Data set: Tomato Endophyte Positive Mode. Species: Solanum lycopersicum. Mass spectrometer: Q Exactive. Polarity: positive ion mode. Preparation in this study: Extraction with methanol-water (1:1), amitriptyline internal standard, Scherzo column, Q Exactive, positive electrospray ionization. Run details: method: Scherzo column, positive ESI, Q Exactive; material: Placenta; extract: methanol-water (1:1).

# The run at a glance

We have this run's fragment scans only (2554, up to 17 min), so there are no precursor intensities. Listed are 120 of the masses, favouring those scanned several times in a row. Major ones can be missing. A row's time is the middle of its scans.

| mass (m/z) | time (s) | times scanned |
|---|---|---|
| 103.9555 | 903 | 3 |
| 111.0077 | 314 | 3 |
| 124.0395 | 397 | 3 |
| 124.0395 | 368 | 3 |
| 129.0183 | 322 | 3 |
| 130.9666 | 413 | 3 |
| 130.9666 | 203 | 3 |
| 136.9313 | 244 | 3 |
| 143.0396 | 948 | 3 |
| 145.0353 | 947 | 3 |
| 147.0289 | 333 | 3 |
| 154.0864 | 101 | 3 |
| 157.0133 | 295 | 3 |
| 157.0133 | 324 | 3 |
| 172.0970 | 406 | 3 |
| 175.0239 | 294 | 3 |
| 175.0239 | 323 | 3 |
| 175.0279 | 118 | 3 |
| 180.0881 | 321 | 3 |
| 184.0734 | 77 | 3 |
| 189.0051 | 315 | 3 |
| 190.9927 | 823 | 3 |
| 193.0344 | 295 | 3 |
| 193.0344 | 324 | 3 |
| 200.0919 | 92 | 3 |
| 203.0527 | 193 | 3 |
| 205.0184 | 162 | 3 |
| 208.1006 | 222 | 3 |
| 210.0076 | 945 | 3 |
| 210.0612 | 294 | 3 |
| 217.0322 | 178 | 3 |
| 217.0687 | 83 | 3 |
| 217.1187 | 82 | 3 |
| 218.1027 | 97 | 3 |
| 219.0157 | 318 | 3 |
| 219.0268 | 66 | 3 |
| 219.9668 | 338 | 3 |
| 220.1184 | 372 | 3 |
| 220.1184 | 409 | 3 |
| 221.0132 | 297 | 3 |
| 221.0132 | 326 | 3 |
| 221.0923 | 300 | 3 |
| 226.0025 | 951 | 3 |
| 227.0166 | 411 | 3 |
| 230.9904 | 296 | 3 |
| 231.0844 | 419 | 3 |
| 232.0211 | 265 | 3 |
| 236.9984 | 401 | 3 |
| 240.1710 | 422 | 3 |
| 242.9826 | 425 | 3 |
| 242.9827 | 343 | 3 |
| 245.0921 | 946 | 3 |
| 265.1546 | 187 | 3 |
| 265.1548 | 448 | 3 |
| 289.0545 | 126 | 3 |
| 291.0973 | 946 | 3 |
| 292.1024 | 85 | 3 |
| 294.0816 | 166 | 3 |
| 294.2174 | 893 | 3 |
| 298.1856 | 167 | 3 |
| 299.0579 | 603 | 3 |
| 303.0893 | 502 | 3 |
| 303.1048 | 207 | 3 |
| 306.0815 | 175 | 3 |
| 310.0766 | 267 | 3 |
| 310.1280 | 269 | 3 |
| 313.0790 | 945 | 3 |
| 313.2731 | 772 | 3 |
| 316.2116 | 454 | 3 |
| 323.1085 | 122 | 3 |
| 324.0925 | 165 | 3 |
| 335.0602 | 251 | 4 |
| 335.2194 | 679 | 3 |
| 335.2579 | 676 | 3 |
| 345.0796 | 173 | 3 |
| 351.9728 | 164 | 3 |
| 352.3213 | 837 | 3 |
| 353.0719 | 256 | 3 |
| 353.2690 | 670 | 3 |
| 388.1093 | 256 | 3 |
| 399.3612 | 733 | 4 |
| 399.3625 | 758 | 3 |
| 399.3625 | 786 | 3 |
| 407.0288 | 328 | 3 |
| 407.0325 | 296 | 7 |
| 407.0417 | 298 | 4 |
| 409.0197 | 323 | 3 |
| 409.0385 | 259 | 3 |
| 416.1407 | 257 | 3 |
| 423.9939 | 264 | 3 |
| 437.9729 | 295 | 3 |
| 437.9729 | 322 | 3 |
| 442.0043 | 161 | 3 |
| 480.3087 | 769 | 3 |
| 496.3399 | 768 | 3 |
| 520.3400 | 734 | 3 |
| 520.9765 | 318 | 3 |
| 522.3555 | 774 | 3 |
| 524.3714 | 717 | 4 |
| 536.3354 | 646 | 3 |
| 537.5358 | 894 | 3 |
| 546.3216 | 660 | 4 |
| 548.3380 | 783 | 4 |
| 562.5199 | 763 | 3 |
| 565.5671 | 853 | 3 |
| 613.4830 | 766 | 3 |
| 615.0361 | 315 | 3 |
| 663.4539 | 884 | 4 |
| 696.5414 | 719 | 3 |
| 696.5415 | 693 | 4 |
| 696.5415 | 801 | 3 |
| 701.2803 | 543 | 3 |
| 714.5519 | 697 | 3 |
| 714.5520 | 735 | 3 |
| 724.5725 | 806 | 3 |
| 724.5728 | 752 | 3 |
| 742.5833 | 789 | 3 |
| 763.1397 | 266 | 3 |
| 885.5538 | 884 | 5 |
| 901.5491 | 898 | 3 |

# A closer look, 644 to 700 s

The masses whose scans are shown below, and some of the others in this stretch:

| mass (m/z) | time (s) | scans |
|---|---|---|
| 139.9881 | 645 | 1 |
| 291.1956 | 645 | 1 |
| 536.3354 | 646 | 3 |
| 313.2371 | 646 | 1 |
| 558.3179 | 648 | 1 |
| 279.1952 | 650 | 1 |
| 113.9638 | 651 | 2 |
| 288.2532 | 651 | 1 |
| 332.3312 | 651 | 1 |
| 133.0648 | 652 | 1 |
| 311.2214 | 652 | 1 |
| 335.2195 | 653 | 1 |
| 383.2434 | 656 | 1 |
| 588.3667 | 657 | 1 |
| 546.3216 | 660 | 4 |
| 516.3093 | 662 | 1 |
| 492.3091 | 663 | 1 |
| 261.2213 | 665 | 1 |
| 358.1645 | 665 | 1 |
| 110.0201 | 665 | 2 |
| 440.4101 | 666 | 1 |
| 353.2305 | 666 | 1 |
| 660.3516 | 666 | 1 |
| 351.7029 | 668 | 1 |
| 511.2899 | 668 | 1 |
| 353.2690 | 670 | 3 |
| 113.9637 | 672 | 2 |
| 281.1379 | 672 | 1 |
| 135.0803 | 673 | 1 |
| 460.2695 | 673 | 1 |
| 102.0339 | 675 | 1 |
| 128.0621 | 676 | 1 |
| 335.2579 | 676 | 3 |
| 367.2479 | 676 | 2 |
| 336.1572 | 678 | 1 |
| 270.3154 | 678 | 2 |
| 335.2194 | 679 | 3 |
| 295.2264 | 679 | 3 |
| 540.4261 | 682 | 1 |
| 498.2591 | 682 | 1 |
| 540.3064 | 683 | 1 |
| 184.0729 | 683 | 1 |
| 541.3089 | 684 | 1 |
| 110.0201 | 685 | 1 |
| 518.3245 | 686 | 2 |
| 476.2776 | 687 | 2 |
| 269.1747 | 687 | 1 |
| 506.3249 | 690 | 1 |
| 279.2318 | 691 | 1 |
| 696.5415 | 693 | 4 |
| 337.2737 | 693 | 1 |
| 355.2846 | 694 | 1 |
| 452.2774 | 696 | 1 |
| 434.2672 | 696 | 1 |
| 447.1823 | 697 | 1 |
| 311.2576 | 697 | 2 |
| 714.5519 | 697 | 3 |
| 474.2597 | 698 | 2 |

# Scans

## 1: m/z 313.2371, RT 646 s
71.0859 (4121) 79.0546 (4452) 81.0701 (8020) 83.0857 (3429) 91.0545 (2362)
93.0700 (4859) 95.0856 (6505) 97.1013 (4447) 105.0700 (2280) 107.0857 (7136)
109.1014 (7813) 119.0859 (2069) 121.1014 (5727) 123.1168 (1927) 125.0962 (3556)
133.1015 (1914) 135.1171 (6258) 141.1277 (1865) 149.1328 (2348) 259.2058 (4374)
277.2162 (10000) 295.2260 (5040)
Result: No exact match. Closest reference: FA 18:2;O ([M+H]+ 297.2424), shifted by +15.9949 (+O). That gives C18H32O4 ([M+H]+). Most simply an extra oxygen (hydroxylated or oxidized form), position undetermined. The formula is firmer than the structure.
Peak assignments:
295.2260 C18H31O3+ (H2O lost)
277.2162 C18H29O2+ (2 H2O lost)
259.2058 C18H27O+ (3 H2O lost)
149.1328 C11H17+
135.1171 C10H15+
133.1015 C10H13+
125.0962 C8H13O+
123.1168 C9H15+
121.1014 C9H13+
119.0859 C9H11+
109.1014 C8H13+
107.0857 C8H11+
105.0700 C8H9+
97.1013 C7H13+
95.0856 C7H11+
93.0700 C7H9+
91.0545 C7H7+
83.0857 C6H11+
81.0701 C6H9+
79.0546 C6H7+
71.0859 C5H11+

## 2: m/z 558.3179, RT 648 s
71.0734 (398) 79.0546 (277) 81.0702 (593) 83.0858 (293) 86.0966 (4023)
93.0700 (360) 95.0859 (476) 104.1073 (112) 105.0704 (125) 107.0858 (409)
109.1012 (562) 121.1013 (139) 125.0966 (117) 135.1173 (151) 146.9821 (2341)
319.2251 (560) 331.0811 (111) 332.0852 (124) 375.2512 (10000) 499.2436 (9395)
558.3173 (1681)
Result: C26H50NNaO8P+; most likely C26H50NO8P as [M+Na]+. No structure assigned.
Peak assignments:
558.3173 precursor
499.2436 C23H41NaO8P+ (C3H9N lost)
375.2512 C21H36NaO4+
319.2251 C18H32NaO3+
146.9821 C2H5NaO4P+
109.1012 C8H13+
107.0858 C8H11+
95.0859 C7H11+
86.0966 C5H12N+
81.0702 C6H9+

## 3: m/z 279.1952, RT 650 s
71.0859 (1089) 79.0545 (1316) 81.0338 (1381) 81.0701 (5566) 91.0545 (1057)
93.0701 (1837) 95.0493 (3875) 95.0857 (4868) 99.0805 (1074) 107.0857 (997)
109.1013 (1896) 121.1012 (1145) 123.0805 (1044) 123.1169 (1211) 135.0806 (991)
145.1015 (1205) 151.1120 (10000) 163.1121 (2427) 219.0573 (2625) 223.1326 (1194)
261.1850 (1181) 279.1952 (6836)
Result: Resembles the [M+H]+ spectrum of FA 18:3;O (m/z 295.2268); the precursor differs by -CH4. Likely C17H26O3, observed as [M+H]+. The link is tentative.
Peak assignments:
279.1952 precursor
261.1850 C17H25O2+ (H2O lost)
163.1121 C11H15O+
151.1120 C10H15O+
145.1015 C11H13+
135.0806 C9H11O+
123.1169 C9H15+
123.0805 C8H11O+
121.1012 C9H13+
109.1013 C8H13+
107.0857 C8H11+
99.0805 C6H11O+
95.0857 C7H11+
95.0493 C6H7O+
93.0701 C7H9+
91.0545 C7H7+
81.0701 C6H9+
81.0338 C5H5O+
79.0545 C6H7+
71.0859 C5H11+

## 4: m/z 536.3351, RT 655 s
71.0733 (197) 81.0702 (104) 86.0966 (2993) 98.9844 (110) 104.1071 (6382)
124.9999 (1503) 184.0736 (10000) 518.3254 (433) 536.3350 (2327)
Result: Elutes with scan 2, and together they fit one molecule, C26H50NO8P, as [M+Na]+ there and [M+H]+ here. Tentatively the lipid LPC 18:2;O (C26H50NO8P, [M+H]+).
Peak assignments:
536.3350 precursor
518.3254 C26H49NO7P+ (H2O lost)
184.0736 C5H15NO4P+
124.9999 C2H6O4P+
104.1071 C5H14NO+
86.0966 C5H12N+

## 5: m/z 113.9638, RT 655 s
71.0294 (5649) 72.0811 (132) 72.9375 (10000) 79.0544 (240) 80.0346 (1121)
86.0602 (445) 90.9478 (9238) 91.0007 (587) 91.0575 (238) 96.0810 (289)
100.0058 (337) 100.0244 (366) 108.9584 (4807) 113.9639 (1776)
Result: Likely iron adduct ion: FeC2H4NO+.

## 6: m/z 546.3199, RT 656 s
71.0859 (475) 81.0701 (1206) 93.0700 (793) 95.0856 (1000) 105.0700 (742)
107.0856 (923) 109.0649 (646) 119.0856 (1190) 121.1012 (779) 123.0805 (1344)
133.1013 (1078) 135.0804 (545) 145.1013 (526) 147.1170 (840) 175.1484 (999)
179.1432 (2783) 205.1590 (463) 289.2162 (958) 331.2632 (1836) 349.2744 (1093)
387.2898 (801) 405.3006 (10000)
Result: The ion is C27H49NO8P+. Likely class: Glycerophospholipids.
Peak assignments:
405.3006 C25H41O4+
387.2898 C25H39O3+
349.2744 C22H37O3+
331.2632 C22H35O2+
289.2162 C19H29O2+
205.1590 C14H21O+
179.1432 C12H19O+
175.1484 C13H19+
147.1170 C11H15+
145.1013 C11H13+
135.0804 C9H11O+
133.1013 C10H13+
123.0805 C8H11O+
121.1012 C9H13+
119.0856 C9H11+
109.0649 C7H9O+
107.0856 C8H11+
105.0700 C8H9+
95.0856 C7H11+
93.0700 C7H9+
81.0701 C6H9+
71.0859 C5H11+

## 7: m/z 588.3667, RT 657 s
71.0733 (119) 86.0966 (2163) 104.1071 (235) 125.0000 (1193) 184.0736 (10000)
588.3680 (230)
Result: Lipid PC 22:3 (C30H54NO8P, [M+H]+); chains and positions are not fixed.
Peak assignments:
588.3680 precursor
184.0736 C5H15NO4P+
125.0000 C2H6O4P+
86.0966 C5H12N+

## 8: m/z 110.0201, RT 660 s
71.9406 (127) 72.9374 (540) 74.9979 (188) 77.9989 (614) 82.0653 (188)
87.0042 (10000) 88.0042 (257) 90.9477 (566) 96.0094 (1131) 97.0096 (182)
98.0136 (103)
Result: Likely inorganic or metal-containing ion.

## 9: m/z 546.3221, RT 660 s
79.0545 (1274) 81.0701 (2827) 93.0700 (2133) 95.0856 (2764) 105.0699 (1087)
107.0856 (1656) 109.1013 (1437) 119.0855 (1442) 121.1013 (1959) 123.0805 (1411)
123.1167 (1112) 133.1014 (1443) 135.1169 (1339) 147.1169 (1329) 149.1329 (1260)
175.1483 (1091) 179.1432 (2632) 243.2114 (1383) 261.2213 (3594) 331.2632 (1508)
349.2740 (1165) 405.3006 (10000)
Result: Ion formula probably C27H49NO8P+. A better scan would help confirm this.
Peak assignments:
405.3006 C25H41O4+
349.2740 C22H37O3+
331.2632 C22H35O2+
261.2213 C18H29O+
243.2114 C18H27+
179.1432 C12H19O+
175.1483 C13H19+
149.1329 C11H17+
147.1169 C11H15+
135.1169 C10H15+
133.1014 C10H13+
123.1167 C9H15+
123.0805 C8H11O+
121.1013 C9H13+
119.0855 C9H11+
109.1013 C8H13+
107.0856 C8H11+
105.0699 C8H9+
95.0856 C7H11+
93.0700 C7H9+
81.0701 C6H9+
79.0545 C6H7+

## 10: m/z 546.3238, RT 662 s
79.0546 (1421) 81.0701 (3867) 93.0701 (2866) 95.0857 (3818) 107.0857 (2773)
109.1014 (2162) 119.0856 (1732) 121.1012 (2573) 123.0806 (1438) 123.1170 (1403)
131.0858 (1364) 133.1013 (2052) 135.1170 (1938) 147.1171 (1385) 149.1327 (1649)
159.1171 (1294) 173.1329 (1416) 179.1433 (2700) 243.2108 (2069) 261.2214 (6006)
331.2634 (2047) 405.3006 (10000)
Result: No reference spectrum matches. Tentative formulas, best first: C31H48NO5S+ 0.13. By mass alone: 173.1329 C13H17+, 159.1171 C12H15+, 149.1327 C11H17+, 147.1171 C11H15+, 135.1170 C10H15+, 133.1013 C10H13+, 131.0858 C10H11+, 123.1170 C9H15+, 123.0806 C8H11O+, 121.1012 C9H13+, 119.0856 C9H11+, 109.1014 C8H13+, 107.0857 C8H11+, 95.0857 C7H11+, 93.0701 C7H9+, 81.0701 C6H9+, 79.0546 C6H7+.

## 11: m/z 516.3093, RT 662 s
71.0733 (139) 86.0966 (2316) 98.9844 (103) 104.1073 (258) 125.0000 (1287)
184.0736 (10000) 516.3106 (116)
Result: Lipid: LPC 18:4 (C26H46NO7P, [M+H]+).
Peak assignments:
516.3106 precursor
184.0736 C5H15NO4P+
125.0000 C2H6O4P+
86.0966 C5H12N+

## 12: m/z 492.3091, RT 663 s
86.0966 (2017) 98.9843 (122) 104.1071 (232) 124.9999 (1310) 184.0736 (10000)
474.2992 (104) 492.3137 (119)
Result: Level 3: LPC 16:2 | C24H46NO7P | [M+H]+.
Peak assignments:
492.3137 precursor
184.0736 C5H15NO4P+
124.9999 C2H6O4P+
86.0966 C5H12N+

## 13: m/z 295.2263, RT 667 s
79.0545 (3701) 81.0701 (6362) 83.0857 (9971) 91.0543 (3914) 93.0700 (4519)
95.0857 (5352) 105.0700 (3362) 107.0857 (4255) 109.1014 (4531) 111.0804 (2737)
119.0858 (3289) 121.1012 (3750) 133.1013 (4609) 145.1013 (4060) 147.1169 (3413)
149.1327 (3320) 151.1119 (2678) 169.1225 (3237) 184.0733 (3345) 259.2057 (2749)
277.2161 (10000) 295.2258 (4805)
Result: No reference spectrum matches. Formula: undetermined. Mass differences fit H2O to 277.2161, 2 H2O to 259.2057. By mass alone: 169.1225 C10H17O2+, 151.1119 C10H15O+, 149.1327 C11H17+, 147.1169 C11H15+, 133.1013 C10H13+, 121.1012 C9H13+, 119.0858 C9H11+, 111.0804 C7H11O+, 109.1014 C8H13+, 107.0857 C8H11+, 105.0700 C8H9+, 95.0857 C7H11+, 93.0700 C7H9+, 91.0543 C7H7+, 83.0857 C6H11+, 81.0701 C6H9+, 79.0545 C6H7+.

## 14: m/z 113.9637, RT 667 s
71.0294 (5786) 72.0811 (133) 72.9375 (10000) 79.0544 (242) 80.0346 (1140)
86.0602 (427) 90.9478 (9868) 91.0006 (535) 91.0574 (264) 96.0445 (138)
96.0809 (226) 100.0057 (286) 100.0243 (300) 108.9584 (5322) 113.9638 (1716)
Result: Likely iron adduct ion: FeC2H4NO+.

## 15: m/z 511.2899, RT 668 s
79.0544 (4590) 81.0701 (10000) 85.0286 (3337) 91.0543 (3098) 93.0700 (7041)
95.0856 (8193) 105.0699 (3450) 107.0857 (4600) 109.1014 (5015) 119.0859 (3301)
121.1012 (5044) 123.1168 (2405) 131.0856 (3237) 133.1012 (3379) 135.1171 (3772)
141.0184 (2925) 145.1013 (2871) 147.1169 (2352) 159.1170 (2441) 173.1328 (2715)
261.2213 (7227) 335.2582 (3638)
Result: Ion formula probably C27H43O9+.
Peak assignments:
335.2582 C21H35O3+
261.2213 C18H29O+
173.1328 C13H17+
159.1170 C12H15+
147.1169 C11H15+
145.1013 C11H13+
141.0184 C6H5O4+
135.1171 C10H15+
133.1012 C10H13+
131.0856 C10H11+
123.1168 C9H15+
121.1012 C9H13+
119.0859 C9H11+
109.1014 C8H13+
107.0857 C8H11+
105.0699 C8H9+
95.0856 C7H11+
93.0700 C7H9+
91.0543 C7H7+
85.0286 C4H5O2+
81.0701 C6H9+
79.0544 C6H7+

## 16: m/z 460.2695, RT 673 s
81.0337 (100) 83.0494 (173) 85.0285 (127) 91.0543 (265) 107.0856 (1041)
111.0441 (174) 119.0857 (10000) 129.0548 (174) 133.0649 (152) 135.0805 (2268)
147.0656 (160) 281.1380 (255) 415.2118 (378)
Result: The ion is best explained as C26H38NO6+.
Peak assignments:
135.0805 C9H11O+
119.0857 C9H11+
107.0856 C8H11+

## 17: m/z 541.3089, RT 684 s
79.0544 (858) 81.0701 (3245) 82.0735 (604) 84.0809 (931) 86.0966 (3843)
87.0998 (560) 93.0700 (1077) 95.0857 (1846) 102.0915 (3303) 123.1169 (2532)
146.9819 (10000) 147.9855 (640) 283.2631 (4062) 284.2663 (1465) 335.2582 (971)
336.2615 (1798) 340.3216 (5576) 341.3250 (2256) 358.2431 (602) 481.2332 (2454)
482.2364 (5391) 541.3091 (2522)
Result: Tentatively the lipid LPC 18:3 (C26H48NO7P, [M+Na]+). The selected precursor is its M+1 isotope peak.

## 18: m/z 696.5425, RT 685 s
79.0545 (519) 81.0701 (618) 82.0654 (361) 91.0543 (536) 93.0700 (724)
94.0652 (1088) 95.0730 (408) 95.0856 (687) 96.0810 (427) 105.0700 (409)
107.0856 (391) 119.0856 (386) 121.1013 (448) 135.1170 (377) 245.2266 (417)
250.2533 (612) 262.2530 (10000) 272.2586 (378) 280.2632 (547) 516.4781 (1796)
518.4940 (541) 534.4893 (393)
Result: Tentatively the lipid HexCer 34:3;O2 (C40H73NO8, [M+H]+).
Peak assignments:
518.4940 C34H64NO2+
516.4781 C34H62NO2+
280.2632 C18H34NO+
262.2530 C18H32N+
250.2533 C17H32N+
245.2266 C18H29+
121.1013 C9H13+
105.0700 C8H9+
96.0810 C6H10N+
95.0856 C7H11+
94.0652 C6H8N+
93.0700 C7H9+
91.0543 C7H7+
81.0701 C6H9+
79.0545 C6H7+

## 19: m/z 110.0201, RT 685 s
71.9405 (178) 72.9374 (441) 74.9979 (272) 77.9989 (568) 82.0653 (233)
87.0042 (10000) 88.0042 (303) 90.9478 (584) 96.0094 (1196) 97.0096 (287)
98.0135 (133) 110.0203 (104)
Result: Likely inorganic or metal-containing ion.

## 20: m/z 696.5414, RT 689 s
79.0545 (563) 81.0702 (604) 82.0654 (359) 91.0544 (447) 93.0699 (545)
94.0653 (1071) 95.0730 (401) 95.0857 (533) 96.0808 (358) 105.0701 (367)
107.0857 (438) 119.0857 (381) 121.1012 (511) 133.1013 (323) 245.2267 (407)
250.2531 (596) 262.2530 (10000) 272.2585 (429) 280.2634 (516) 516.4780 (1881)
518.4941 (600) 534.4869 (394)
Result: Tentatively the lipid HexCer 34:3;O2 (C40H73NO8, [M+H]+).
Peak assignments:
518.4941 C34H64NO2+
516.4780 C34H62NO2+
280.2634 C18H34NO+
272.2585 C16H34NO2+
262.2530 C18H32N+
250.2531 C17H32N+
245.2267 C18H29+
121.1012 C9H13+
107.0857 C8H11+
95.0857 C7H11+
94.0653 C6H8N+
93.0699 C7H9+
91.0544 C7H7+
81.0702 C6H9+
79.0545 C6H7+

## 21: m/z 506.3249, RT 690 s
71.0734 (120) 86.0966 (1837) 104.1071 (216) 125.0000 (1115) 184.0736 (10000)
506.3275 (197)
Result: lysophosphatidylcholine; LPC 17:2; C25H48NO7P; [M+H]+.
Peak assignments:
506.3275 precursor
184.0736 C5H15NO4P+
125.0000 C2H6O4P+
86.0966 C5H12N+

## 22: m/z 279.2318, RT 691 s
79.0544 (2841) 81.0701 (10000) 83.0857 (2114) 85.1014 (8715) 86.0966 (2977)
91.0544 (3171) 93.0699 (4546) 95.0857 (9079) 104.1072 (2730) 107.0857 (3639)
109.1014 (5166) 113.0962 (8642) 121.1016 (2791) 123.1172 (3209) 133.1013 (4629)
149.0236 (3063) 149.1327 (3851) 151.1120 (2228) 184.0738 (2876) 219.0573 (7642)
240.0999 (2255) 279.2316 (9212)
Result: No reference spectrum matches. Formula: undetermined. By mass alone: 151.1120 C10H15O+, 149.1327 C11H17+, 133.1013 C10H13+, 123.1172 C9H15+, 121.1016 C9H13+, 113.0962 C7H13O+, 109.1014 C8H13+, 107.0857 C8H11+, 95.0857 C7H11+, 93.0699 C7H9+, 91.0544 C7H7+, 86.0966 C5H12N+, 85.1014 C6H13+, 83.0857 C6H11+, 81.0701 C6H9+, 79.0544 C6H7+.

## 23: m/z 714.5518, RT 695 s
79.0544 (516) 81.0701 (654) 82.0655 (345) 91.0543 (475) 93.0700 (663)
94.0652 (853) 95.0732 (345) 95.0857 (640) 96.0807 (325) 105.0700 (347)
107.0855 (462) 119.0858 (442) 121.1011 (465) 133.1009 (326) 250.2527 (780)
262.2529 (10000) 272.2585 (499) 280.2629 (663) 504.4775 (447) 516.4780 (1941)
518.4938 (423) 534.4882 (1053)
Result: Tentatively the lipid HexCer 34:2;O3 (C40H75NO9, [M+H]+).
Peak assignments:
534.4882 C34H64NO3+
518.4938 C34H64NO2+
516.4780 C34H62NO2+
504.4775 C33H62NO2+
280.2629 C18H34NO+
272.2585 C16H34NO2+
262.2529 C18H32N+
250.2527 C17H32N+
121.1011 C9H13+
119.0858 C9H11+
107.0855 C8H11+
95.0857 C7H11+
94.0652 C6H8N+
93.0700 C7H9+
91.0543 C7H7+
81.0701 C6H9+
79.0544 C6H7+

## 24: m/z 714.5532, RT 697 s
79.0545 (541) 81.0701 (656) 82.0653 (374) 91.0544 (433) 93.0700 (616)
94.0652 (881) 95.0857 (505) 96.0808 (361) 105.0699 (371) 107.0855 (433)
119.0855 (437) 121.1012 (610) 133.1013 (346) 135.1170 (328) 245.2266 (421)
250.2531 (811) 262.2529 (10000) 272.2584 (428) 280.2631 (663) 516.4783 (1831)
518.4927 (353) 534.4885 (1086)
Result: Tentatively the lipid HexCer 34:2;O3 (C40H75NO9, [M+H]+).
Peak assignments:
534.4885 C34H64NO3+
516.4783 C34H62NO2+
280.2631 C18H34NO+
272.2584 C16H34NO2+
262.2529 C18H32N+
250.2531 C17H32N+
245.2266 C18H29+
121.1012 C9H13+
119.0855 C9H11+
107.0855 C8H11+
95.0857 C7H11+
94.0652 C6H8N+
93.0700 C7H9+
91.0544 C7H7+
81.0701 C6H9+
79.0545 C6H7+

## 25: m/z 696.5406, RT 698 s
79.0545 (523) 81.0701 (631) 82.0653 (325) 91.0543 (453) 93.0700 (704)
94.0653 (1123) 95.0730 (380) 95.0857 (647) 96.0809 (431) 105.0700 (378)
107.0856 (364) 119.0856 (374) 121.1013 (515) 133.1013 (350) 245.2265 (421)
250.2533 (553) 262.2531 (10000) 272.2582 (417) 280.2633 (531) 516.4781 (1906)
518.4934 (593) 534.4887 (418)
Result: Tentatively the lipid HexCer 34:3;O2 (C40H73NO8, [M+H]+).
Peak assignments:
534.4887 C34H64NO3+
518.4934 C34H64NO2+
516.4781 C34H62NO2+
280.2633 C18H34NO+
272.2582 C16H34NO2+
262.2531 C18H32N+
250.2533 C17H32N+
245.2265 C18H29+
121.1013 C9H13+
96.0809 C6H10N+
95.0857 C7H11+
94.0653 C6H8N+
93.0700 C7H9+
91.0543 C7H7+
81.0701 C6H9+
79.0545 C6H7+

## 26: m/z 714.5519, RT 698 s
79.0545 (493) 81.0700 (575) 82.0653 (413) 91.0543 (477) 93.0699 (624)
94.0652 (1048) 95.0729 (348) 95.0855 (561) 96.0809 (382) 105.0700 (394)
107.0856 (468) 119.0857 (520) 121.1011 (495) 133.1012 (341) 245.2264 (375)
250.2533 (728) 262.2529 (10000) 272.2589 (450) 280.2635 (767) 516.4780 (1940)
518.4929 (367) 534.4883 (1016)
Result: Tentatively the lipid HexCer 34:2;O3 (C40H75NO9, [M+H]+).
Peak assignments:
534.4883 C34H64NO3+
516.4780 C34H62NO2+
280.2635 C18H34NO+
272.2589 C16H34NO2+
262.2529 C18H32N+
250.2533 C17H32N+
121.1011 C9H13+
119.0857 C9H11+
107.0856 C8H11+
95.0855 C7H11+
94.0652 C6H8N+
93.0699 C7H9+
91.0543 C7H7+
82.0653 C5H8N+
81.0700 C6H9+
79.0545 C6H7+

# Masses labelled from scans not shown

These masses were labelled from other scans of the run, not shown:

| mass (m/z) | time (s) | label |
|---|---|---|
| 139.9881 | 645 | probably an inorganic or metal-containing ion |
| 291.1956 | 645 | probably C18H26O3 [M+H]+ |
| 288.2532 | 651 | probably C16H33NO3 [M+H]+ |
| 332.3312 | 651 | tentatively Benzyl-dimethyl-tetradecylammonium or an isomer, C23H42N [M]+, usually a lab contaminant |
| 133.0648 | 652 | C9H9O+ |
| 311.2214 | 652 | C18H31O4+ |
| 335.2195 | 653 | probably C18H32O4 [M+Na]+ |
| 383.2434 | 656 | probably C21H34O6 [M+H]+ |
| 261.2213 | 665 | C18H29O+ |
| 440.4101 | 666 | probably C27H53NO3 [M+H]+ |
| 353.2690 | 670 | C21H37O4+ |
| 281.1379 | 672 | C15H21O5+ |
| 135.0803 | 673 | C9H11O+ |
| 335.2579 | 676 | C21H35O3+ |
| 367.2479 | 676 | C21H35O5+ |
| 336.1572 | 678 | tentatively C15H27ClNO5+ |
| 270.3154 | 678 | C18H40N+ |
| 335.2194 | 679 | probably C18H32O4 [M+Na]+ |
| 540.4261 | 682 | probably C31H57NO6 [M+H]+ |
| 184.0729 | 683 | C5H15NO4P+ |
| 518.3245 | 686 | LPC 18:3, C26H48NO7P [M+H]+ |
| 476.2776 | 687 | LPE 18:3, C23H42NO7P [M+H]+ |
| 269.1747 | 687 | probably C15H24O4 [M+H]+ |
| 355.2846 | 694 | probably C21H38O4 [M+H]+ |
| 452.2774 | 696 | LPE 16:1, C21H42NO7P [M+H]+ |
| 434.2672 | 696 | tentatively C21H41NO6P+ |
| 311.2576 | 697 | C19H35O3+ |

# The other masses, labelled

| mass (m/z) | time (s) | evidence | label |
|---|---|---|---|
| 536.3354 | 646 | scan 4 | tentatively LPC 18:2;O, C26H50NO8P [M+H]+ |
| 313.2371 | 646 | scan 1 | probably C18H32O4 [M+H]+ |
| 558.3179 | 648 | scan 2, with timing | probably [M+Na]+ of the molecule that gives 536.3354 (tentatively LPC 18:2;O) |
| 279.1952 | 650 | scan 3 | probably C17H26O3 [M+H]+ |
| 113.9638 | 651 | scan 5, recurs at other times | probably an iron adduct ion (perhaps background, or a peak's tail) |
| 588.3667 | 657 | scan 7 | PC 22:3, C30H54NO8P [M+H]+ |
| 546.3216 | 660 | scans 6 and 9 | C27H49NO8P+ |
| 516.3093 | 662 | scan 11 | LPC 18:4, C26H46NO7P [M+H]+ |
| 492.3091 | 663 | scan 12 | LPC 16:2, C24H46NO7P [M+H]+ |
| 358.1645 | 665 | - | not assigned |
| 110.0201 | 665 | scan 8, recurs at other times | probably an inorganic or metal-containing ion (perhaps background, or a peak's tail) |
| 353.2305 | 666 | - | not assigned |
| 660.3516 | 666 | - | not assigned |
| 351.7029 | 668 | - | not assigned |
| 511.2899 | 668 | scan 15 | tentatively C27H43O9+ |
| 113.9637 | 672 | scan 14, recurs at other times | probably an iron adduct ion (perhaps background, or a peak's tail) |
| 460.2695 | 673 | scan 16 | C26H38NO6+ |
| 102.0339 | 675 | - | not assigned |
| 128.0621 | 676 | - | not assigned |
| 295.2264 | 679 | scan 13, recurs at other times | not assigned (perhaps background, or a peak's tail) |
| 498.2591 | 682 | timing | probably [M+Na]+ of the molecule that gives 476.2776 (LPE 18:3) |
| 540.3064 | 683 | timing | probably [M+Na]+ of the molecule that gives 518.3245 (LPC 18:3) |
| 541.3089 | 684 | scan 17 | perhaps an isotope peak of C26H48NNaO7P+ |
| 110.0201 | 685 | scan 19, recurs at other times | probably an inorganic or metal-containing ion (perhaps background, or a peak's tail) |
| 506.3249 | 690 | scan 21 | LPC 17:2, C25H48NO7P [M+H]+ |
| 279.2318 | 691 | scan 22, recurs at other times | not assigned (perhaps background, or a peak's tail) |
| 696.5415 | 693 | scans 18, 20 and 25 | tentatively HexCer 34:3;O2, C40H73NO8 [M+H]+ |
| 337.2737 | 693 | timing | probably [M+H-H2O]+ of the molecule that gives 355.2846 (C21H38O4) |
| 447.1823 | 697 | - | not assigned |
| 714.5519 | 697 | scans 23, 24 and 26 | tentatively HexCer 34:2;O3, C40H75NO9 [M+H]+ |
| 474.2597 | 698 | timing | probably [M+Na]+ of the molecule that gives 452.2774 (LPE 16:1) |

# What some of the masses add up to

- At 646 s, 2 masses probably come from one molecule, tentatively LPC 18:2;O (C26H50NO8P): 536.3354 [M+H]+ and 558.3179 [M+Na]+.
- At 686 s, 2 masses probably come from one molecule, LPC 18:3 (C26H48NO7P): 518.3245 [M+H]+ and 540.3064 [M+Na]+.
- At 687 s, 2 masses probably come from one molecule, LPE 18:3 (C23H42NO7P): 476.2776 [M+H]+ and 498.2591 [M+Na]+.
- At 694 s, 2 masses probably come from one molecule, C21H38O4: 355.2846 [M+H]+ and 337.2737 [M+H-H2O]+.
- At 696 s, 2 masses probably come from one molecule, LPE 16:1 (C21H42NO7P): 452.2774 [M+H]+ and 474.2597 [M+Na]+.